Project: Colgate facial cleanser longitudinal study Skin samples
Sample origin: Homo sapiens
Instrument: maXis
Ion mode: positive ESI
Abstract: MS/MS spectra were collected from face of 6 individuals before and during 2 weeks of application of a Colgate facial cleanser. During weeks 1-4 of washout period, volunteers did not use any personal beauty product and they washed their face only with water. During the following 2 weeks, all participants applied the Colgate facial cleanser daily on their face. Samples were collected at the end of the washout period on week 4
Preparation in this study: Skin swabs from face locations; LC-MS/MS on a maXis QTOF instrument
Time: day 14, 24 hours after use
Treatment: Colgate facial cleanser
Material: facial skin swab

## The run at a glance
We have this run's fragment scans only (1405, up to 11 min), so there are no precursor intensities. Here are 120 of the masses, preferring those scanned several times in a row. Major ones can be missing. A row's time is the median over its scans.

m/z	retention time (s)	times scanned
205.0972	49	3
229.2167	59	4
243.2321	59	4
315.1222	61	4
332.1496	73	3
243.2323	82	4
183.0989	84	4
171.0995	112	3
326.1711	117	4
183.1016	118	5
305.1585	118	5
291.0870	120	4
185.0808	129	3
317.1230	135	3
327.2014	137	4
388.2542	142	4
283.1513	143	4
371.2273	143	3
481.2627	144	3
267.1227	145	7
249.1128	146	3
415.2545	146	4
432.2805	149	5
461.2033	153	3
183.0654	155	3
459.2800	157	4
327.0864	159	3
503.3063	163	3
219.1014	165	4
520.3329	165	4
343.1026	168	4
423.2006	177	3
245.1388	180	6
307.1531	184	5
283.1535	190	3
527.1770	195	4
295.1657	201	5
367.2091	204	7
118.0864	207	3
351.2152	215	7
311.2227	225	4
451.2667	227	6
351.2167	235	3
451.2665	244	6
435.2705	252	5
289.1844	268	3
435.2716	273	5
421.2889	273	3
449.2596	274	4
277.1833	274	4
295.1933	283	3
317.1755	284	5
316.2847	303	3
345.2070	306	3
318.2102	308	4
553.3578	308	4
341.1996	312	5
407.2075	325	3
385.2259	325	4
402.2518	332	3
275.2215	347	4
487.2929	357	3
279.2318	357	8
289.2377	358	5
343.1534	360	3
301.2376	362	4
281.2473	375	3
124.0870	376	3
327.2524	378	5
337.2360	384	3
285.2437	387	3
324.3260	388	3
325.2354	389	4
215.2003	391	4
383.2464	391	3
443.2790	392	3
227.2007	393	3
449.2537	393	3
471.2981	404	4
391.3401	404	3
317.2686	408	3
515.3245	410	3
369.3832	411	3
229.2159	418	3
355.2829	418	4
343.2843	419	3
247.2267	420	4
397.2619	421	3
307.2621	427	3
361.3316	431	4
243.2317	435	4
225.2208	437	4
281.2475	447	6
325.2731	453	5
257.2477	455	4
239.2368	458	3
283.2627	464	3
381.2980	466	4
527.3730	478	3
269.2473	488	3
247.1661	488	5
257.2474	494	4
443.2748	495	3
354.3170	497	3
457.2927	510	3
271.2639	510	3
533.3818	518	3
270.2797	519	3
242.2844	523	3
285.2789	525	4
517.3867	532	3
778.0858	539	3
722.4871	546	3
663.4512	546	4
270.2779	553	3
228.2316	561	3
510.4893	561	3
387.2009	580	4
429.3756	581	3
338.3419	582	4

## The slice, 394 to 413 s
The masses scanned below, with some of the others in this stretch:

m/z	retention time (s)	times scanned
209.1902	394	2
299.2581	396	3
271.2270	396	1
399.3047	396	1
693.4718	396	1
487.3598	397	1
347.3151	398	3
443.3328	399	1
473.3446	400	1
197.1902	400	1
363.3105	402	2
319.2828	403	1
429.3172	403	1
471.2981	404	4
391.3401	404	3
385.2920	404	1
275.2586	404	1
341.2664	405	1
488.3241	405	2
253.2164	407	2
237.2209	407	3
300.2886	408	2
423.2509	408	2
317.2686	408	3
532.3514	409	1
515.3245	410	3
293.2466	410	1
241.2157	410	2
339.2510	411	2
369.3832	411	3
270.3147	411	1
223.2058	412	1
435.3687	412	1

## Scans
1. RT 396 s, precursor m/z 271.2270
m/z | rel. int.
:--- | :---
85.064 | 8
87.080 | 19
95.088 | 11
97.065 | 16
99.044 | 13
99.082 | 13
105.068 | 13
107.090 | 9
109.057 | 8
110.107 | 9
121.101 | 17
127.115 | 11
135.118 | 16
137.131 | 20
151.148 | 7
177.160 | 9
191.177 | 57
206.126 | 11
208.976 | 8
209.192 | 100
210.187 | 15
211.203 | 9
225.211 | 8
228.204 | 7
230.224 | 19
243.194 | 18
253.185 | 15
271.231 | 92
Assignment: Fragments with one fitting formula: 151.148 C11H19+. No formula scored well. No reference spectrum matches.

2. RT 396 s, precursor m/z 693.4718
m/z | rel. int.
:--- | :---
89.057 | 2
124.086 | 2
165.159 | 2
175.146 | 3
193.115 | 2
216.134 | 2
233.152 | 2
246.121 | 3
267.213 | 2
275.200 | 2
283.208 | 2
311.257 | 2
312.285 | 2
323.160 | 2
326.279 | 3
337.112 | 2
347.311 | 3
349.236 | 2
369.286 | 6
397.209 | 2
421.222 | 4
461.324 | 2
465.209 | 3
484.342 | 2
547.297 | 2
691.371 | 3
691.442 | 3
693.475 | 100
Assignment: Composition C34H70NaO12+; not identified further. This ion alone may not settle the call.

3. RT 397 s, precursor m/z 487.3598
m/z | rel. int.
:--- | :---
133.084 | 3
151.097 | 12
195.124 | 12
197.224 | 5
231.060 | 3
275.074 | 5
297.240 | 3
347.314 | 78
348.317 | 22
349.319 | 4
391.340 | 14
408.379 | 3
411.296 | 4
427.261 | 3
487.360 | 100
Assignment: Best ion formula, uncertain: C25H52NaO7+. This ion alone may not settle the call.
Peak formulas, by exact mass: 151.097: C6H15O4+ | 347.314: C20H43O4+ | 391.340: C22H47O5+ | 487.360: C25H52NaO7+ precursor

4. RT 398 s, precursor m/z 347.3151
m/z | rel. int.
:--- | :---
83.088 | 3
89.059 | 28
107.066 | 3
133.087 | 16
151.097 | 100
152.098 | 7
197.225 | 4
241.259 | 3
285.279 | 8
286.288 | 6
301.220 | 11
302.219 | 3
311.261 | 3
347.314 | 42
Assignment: Likely 2-[2-(2-tetradecoxyethoxy)ethoxy]ethanol, CCCCCCCCCCCCCCOCCOCCOCCO or a close isomer (C20H42O4, [M+H]+). Likely class: Organooxygen compounds.
Peak formulas, by exact mass: 151.097: C6H15O4+ | 285.279: C18H37O2+ | 347.314: C20H43O4+ precursor

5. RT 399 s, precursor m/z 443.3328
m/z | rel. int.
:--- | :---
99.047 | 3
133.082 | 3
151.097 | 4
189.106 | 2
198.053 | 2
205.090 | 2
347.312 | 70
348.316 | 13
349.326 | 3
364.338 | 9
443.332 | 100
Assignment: Best ion formula, uncertain: C23H48NaO6+. This ion alone may not settle the call.

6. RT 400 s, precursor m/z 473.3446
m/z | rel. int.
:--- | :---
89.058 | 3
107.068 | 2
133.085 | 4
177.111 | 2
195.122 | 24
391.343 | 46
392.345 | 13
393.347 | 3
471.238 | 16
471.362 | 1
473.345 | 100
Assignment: Ion C24H50NaO7+, likely [M+Na]+ of C24H50O7; structure open. This ion alone may not settle the call.
Peak formulas, by exact mass: 195.122: C8H19O5+ | 391.343: C22H47O5+ | 473.345: C24H50NaO7+ precursor

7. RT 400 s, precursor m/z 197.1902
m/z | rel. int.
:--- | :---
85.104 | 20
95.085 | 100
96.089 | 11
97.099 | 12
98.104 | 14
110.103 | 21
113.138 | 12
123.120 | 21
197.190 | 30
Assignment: Composition C13H25O+; not identified further. A better scan would help confirm this.

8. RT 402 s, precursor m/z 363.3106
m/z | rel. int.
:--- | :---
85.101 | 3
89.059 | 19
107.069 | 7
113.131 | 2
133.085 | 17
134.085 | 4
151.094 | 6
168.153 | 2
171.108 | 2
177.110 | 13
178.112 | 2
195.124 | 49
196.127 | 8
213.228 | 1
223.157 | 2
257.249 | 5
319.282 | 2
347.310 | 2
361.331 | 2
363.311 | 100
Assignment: Tentatively 3,6,9,12-Tetraoxatetracosan-1-ol, CCCCCCCCCCCCOCCOCCOCCOCCO or a related isomer (C20H42O5, [M+H]+). Likely class: Organooxygen compounds.
Candidates for C20H42O5 [M+H]+, with the chance of each: 3,6,9,12-Tetraoxatetracosan-1-ol, CCCCCCCCCCCCOCCOCCOCCOCCO, p=0.40 | none of these, p=0.60
Peak formulas, by exact mass: 85.101: C6H13+ | 107.069: C4H11O3+ | 195.124: C8H19O5+ | 257.249: C16H33O2+ | 363.311: C20H43O5+ precursor

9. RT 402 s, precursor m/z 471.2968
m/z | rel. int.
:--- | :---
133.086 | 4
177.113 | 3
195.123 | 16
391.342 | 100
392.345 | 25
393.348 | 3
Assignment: Likely CCCCCCCCCCCCCCOCCOCCOCCOCCOS(=O)(=O)O or a close isomer (C22H46O8S, [M+H]+). Likely class: Organic sulfuric acids and derivatives.
Peak formulas, by exact mass: 133.086: C6H13O3+ | 195.123: C8H19O5+ | 391.342: C22H47O5+

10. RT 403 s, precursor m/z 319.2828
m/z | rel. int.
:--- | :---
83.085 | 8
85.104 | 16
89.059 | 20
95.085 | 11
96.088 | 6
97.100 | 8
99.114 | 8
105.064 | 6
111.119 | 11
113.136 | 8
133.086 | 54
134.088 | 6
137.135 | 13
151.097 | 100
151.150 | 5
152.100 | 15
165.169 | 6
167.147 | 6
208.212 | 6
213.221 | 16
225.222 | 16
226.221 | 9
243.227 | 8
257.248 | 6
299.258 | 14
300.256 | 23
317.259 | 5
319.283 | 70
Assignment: Ion C18H39O4+, likely [M+H]+ of C18H38O4; structure open. Likely class: Organooxygen compounds.
Peak formulas, by exact mass: 83.085: C6H11+ | 95.085: C7H11+ | 97.100: C7H13+ | 151.097: C6H15O4+ | 213.221: C14H29O+ | 225.222: C15H29O+ | 257.248: C16H33O2+ | 319.283: C18H39O4+ precursor

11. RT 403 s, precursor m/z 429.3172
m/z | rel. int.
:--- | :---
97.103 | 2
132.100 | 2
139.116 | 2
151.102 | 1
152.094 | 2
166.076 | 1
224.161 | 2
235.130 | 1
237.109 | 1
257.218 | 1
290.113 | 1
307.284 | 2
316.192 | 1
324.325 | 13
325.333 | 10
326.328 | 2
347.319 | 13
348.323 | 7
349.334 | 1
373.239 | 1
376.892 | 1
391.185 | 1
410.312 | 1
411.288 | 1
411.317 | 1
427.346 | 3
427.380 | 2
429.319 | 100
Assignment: Composition C22H46NaO6+; not identified further. This ion alone may not settle the call.

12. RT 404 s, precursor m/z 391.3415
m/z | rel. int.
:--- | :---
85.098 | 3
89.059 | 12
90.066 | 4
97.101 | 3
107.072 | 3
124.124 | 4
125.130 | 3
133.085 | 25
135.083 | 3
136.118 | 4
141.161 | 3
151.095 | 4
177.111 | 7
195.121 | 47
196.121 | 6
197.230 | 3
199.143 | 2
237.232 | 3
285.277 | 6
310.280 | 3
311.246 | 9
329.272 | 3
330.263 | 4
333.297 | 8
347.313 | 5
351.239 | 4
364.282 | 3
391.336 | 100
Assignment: Candidate ion formulas, none certain: C22H47O5+ 0.56. The first would be C22H46O5 as [M+H]+. If C22H47O5+: fragments: 347.313 C20H43O4+, 333.297 C19H41O4+, 285.277 C18H37O2+, 195.121 C8H19O5+, 97.101 C7H13+. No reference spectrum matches.

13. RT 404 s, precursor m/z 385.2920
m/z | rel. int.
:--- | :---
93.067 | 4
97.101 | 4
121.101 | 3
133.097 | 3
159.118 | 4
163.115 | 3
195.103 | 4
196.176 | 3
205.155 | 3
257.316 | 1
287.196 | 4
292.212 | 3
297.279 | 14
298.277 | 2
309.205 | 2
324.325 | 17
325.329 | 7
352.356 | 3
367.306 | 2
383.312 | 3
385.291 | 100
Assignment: Comes out with scan 8, and together they fit one molecule, C20H42O5, as [M+H]+ there and [M+Na]+ here. So this ion is probably C20H42NaO5+.

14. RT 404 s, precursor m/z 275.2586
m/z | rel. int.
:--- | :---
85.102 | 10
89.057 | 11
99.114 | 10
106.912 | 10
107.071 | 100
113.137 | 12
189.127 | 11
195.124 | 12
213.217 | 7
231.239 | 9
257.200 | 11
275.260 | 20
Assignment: Tentatively 2-(2-dodecoxyethoxy)ethanol, CCCCCCCCCCCCOCCOCCO or a related isomer (C16H34O3, [M+H]+). A better scan would help confirm this.
Peak formulas, by exact mass: 85.102: C6H13+ | 107.071: C4H11O3+ | 275.260: C16H35O3+ precursor

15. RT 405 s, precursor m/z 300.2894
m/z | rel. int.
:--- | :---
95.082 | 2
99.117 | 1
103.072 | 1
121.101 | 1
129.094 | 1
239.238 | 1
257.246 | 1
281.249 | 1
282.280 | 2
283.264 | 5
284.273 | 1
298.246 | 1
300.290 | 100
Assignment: Best ion formula, uncertain: C18H38NO2+.
Candidates for C18H37NO2 [M+H]+, with the chance of each: Palmitoylethanolamide, CCCCCCCCCCCCCCCC(=O)NCCO, p=0.17 | none of these, p=0.83
Peak formulas, by exact mass: 99.117: C7H15+ | 121.101: C9H13+ | 239.238: C16H31O+ | 257.246: C16H33O2+ | 282.280: C18H36NO+ | 283.264: C18H35O2+ | 300.290: C18H38NO2+ precursor

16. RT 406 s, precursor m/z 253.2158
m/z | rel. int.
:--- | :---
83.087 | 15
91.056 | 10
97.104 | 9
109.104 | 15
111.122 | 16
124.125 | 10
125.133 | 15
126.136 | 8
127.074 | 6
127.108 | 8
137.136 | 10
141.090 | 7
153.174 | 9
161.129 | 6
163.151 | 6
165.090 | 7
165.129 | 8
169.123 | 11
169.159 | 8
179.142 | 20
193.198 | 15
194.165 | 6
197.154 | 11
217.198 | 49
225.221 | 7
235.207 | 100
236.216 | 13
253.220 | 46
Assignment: Composition C16H29O2+; not identified further. A better scan would help confirm this.
Peak formulas, by exact mass: 125.133: C9H17+ | 127.074: C7H11O2+ | 141.090: C8H13O2+ | 169.123: C10H17O2+ | 169.159: C11H21O+ | 179.142: C12H19O+ | 197.154: C12H21O2+ | 225.221: C15H29O+ | 235.207: C16H27O+

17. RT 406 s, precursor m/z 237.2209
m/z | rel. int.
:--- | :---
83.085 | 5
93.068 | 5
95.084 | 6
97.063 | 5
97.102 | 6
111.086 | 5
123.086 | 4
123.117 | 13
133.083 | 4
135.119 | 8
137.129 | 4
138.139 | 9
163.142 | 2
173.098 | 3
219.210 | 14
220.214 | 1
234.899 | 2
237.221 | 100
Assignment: Composition C16H29O+; not identified further.

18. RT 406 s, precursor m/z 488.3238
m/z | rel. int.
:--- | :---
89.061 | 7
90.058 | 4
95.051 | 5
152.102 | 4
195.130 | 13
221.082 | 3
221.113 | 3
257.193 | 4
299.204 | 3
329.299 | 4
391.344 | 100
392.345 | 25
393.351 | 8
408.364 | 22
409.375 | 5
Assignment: Elutes with scan 9, and together they fit one molecule, C22H46O8S, as [M+H]+ there and [M+NH4]+ here. Tentatively CCCCCCCCCCCCCCOCCOCCOCCOCCOS(=O)(=O)O or a related isomer (C22H46O8S, [M+NH4]+). Likely class: Organic sulfuric acids and derivatives. A better scan would help confirm this.
Peak formulas, by exact mass: 89.061: C4H9O2+ | 391.344: C22H47O5+

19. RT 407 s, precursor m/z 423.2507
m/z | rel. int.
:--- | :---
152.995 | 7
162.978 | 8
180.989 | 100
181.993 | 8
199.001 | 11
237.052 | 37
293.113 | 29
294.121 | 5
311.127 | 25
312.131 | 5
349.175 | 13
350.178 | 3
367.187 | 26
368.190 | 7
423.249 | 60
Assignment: Likely dibutyl 2-dibutoxyphosphorylbutanedioate, CCCCOC(=O)CC(C(=O)OCCCC)P(=O)(OCCCC)OCCCC (C20H39O7P, [M+H]+).
Candidates for C20H39O7P [M+H]+, with the chance of each: dibutyl 2-dibutoxyphosphorylbutanedioate, CCCCOC(=O)CC(C(=O)OCCCC)P(=O)(OCCCC)OCCCC, p=0.75 | none of these, p=0.25
Peak formulas, by exact mass: 152.995: C3H6O5P+ | 162.978: C4H4O5P+ | 180.989: C4H6O6P+ | 237.052: C8H14O6P+ | 293.113: C12H22O6P+ | 311.127: C12H24O7P+ | 349.175: C16H30O6P+ | 367.187: C16H32O7P+ | 423.249: C20H40O7P+ precursor

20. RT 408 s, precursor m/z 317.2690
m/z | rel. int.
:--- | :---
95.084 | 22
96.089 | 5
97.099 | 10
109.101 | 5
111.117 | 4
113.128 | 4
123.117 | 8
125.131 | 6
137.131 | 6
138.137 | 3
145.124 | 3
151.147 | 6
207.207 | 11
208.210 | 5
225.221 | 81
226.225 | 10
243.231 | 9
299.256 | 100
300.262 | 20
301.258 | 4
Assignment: Likely the lipid MG 15:0 (C18H36O4, [M+H]+).
Peak formulas, by exact mass: 95.084: C7H11+ | 109.101: C8H13+ | 123.117: C9H15+ | 137.131: C10H17+ | 151.147: C11H19+ | 225.221: C15H29O+ | 243.231: C15H31O2+ | 299.256: C18H35O3+

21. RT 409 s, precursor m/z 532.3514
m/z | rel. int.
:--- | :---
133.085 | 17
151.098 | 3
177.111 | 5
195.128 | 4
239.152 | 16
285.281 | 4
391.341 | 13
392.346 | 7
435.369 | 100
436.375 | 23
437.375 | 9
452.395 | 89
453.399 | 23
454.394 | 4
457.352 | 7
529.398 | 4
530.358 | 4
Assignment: Tentatively CCCCCCCCCCCCCCOCCOCCOCCOCCOCCOS(=O)(=O)O or a related isomer (C24H50O9S, [M+NH4]+).
Peak formulas, by exact mass: 133.085: C6H13O3+ | 177.111: C8H17O4+ | 391.341: C22H47O5+ | 435.369: C24H51O6+

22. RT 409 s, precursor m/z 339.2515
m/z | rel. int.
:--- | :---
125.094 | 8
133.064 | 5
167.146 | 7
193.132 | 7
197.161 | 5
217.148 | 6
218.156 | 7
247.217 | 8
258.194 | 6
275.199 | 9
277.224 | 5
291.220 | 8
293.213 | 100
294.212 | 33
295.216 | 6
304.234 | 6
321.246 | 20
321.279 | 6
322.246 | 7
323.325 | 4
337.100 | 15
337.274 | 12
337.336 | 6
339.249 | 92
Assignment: Elutes with scan 20, and together they fit one molecule, C18H36O4, as [M+H]+ there and [M+Na]+ here. That would make the ion C18H36NaO4+.

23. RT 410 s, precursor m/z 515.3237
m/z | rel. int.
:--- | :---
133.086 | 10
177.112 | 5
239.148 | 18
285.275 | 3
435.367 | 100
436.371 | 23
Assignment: Comes out with scan 21, and together they fit one molecule, C24H50O9S, as [M+NH4]+ there and [M+H]+ here. Tentatively CCCCCCCCCCCCCCOCCOCCOCCOCCOCCOS(=O)(=O)O or a related isomer (C24H50O9S, [M+H]+). Likely class: Organic sulfuric acids and derivatives.
Peak formulas, by exact mass: 133.086: C6H13O3+ | 177.112: C8H17O4+ | 239.148: C10H23O6+ | 435.367: C24H51O6+

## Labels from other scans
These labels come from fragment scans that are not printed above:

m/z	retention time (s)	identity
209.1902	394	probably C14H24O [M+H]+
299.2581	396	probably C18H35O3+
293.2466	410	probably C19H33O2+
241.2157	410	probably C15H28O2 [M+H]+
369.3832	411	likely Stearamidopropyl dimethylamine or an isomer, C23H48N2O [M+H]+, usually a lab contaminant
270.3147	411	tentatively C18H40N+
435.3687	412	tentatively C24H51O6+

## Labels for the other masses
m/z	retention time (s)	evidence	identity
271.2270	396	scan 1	unassigned
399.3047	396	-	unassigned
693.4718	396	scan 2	probably C34H70NaO12+
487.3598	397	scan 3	tentatively C25H52NaO7+
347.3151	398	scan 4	likely 2-[2-(2-tetradecoxyethoxy)ethoxy]ethanol or an isomer, C20H42O4 [M+H]+, usually a lab contaminant
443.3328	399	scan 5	tentatively C23H48NaO6+
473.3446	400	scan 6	probably C24H50O7 [M+Na]+
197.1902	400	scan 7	probably C13H25O+
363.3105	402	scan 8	tentatively 3,6,9,12-Tetraoxatetracosan-1-ol or an isomer, C20H42O5 [M+H]+, usually a lab contaminant
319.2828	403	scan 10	probably C18H38O4 [M+H]+
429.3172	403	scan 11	probably C22H46NaO6+
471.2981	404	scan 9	likely CCCCCCCCCCCCCCOCCOCCOCCOCCOS(=O)(=O)O or an isomer, C22H46O8S [M+H]+, usually a lab contaminant
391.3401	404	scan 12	unassigned
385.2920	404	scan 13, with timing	probably [M+Na]+ of the molecule that gives 363.3105 (tentatively 3,6,9,12-Tetraoxatetracosan-1-ol or an isomer), usually a lab contaminant
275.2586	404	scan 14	tentatively 2-(2-dodecoxyethoxy)ethanol or an isomer, C16H34O3 [M+H]+, usually a lab contaminant
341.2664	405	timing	probably [M+Na]+ of the molecule that gives 319.2828 (C18H38O4)
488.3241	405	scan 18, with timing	probably [M+NH4]+ of the molecule that gives 471.2981 (likely CCCCCCCCCCCCCCOCCOCCOCCOCCOS(=O)(=O)O or an isomer), usually a lab contaminant
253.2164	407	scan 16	probably C16H29O2+
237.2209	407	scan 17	probably C16H29O+
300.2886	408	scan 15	tentatively C18H38NO2+
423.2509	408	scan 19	likely dibutyl 2-dibutoxyphosphorylbutanedioate, C20H39O7P [M+H]+, usually a lab contaminant
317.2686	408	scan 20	likely MG 15:0, C18H36O4 [M+H]+
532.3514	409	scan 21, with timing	probably [M+NH4]+ of the molecule that gives 515.3245 (tentatively CCCCCCCCCCCCCCOCCOCCOCCOCCOCCOS(=O)(=O)O or an isomer), usually a lab contaminant
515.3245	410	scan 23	tentatively CCCCCCCCCCCCCCOCCOCCOCCOCCOCCOS(=O)(=O)O or an isomer, C24H50O9S [M+H]+, usually a lab contaminant
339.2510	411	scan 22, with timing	probably [M+Na]+ of the molecule that gives 317.2686 (likely MG 15:0)
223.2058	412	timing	probably [M+H-H2O]+ of the molecule that gives 241.2157 (C15H28O2)

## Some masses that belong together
- At 402 s, 2 masses probably come from one molecule, tentatively 3,6,9,12-Tetraoxatetracosan-1-ol or an isomer (C20H42O5), usually a lab contaminant: 363.3105 [M+H]+ and 385.2920 [M+Na]+.
- At 403 s, 2 masses probably come from one molecule, C18H38O4: 319.2828 [M+H]+ and 341.2664 [M+Na]+.
- At 404 s, 2 masses probably come from one molecule, likely CCCCCCCCCCCCCCOCCOCCOCCOCCOS(=O)(=O)O or an isomer (C22H46O8S), usually a lab contaminant: 471.2981 [M+H]+ and 488.3241 [M+NH4]+.
- At 408 s, 2 masses probably come from one molecule, likely MG 15:0 (C18H36O4): 317.2686 [M+H]+ and 339.2510 [M+Na]+.
- At 410 s, 2 masses probably come from one molecule, tentatively CCCCCCCCCCCCCCOCCOCCOCCOCCOCCOS(=O)(=O)O or an isomer (C24H50O9S), usually a lab contaminant: 515.3245 [M+H]+ and 532.3514 [M+NH4]+.
- At 410 s, 2 masses probably come from one molecule, C15H28O2: 241.2157 [M+H]+ and 223.2058 [M+H-H2O]+.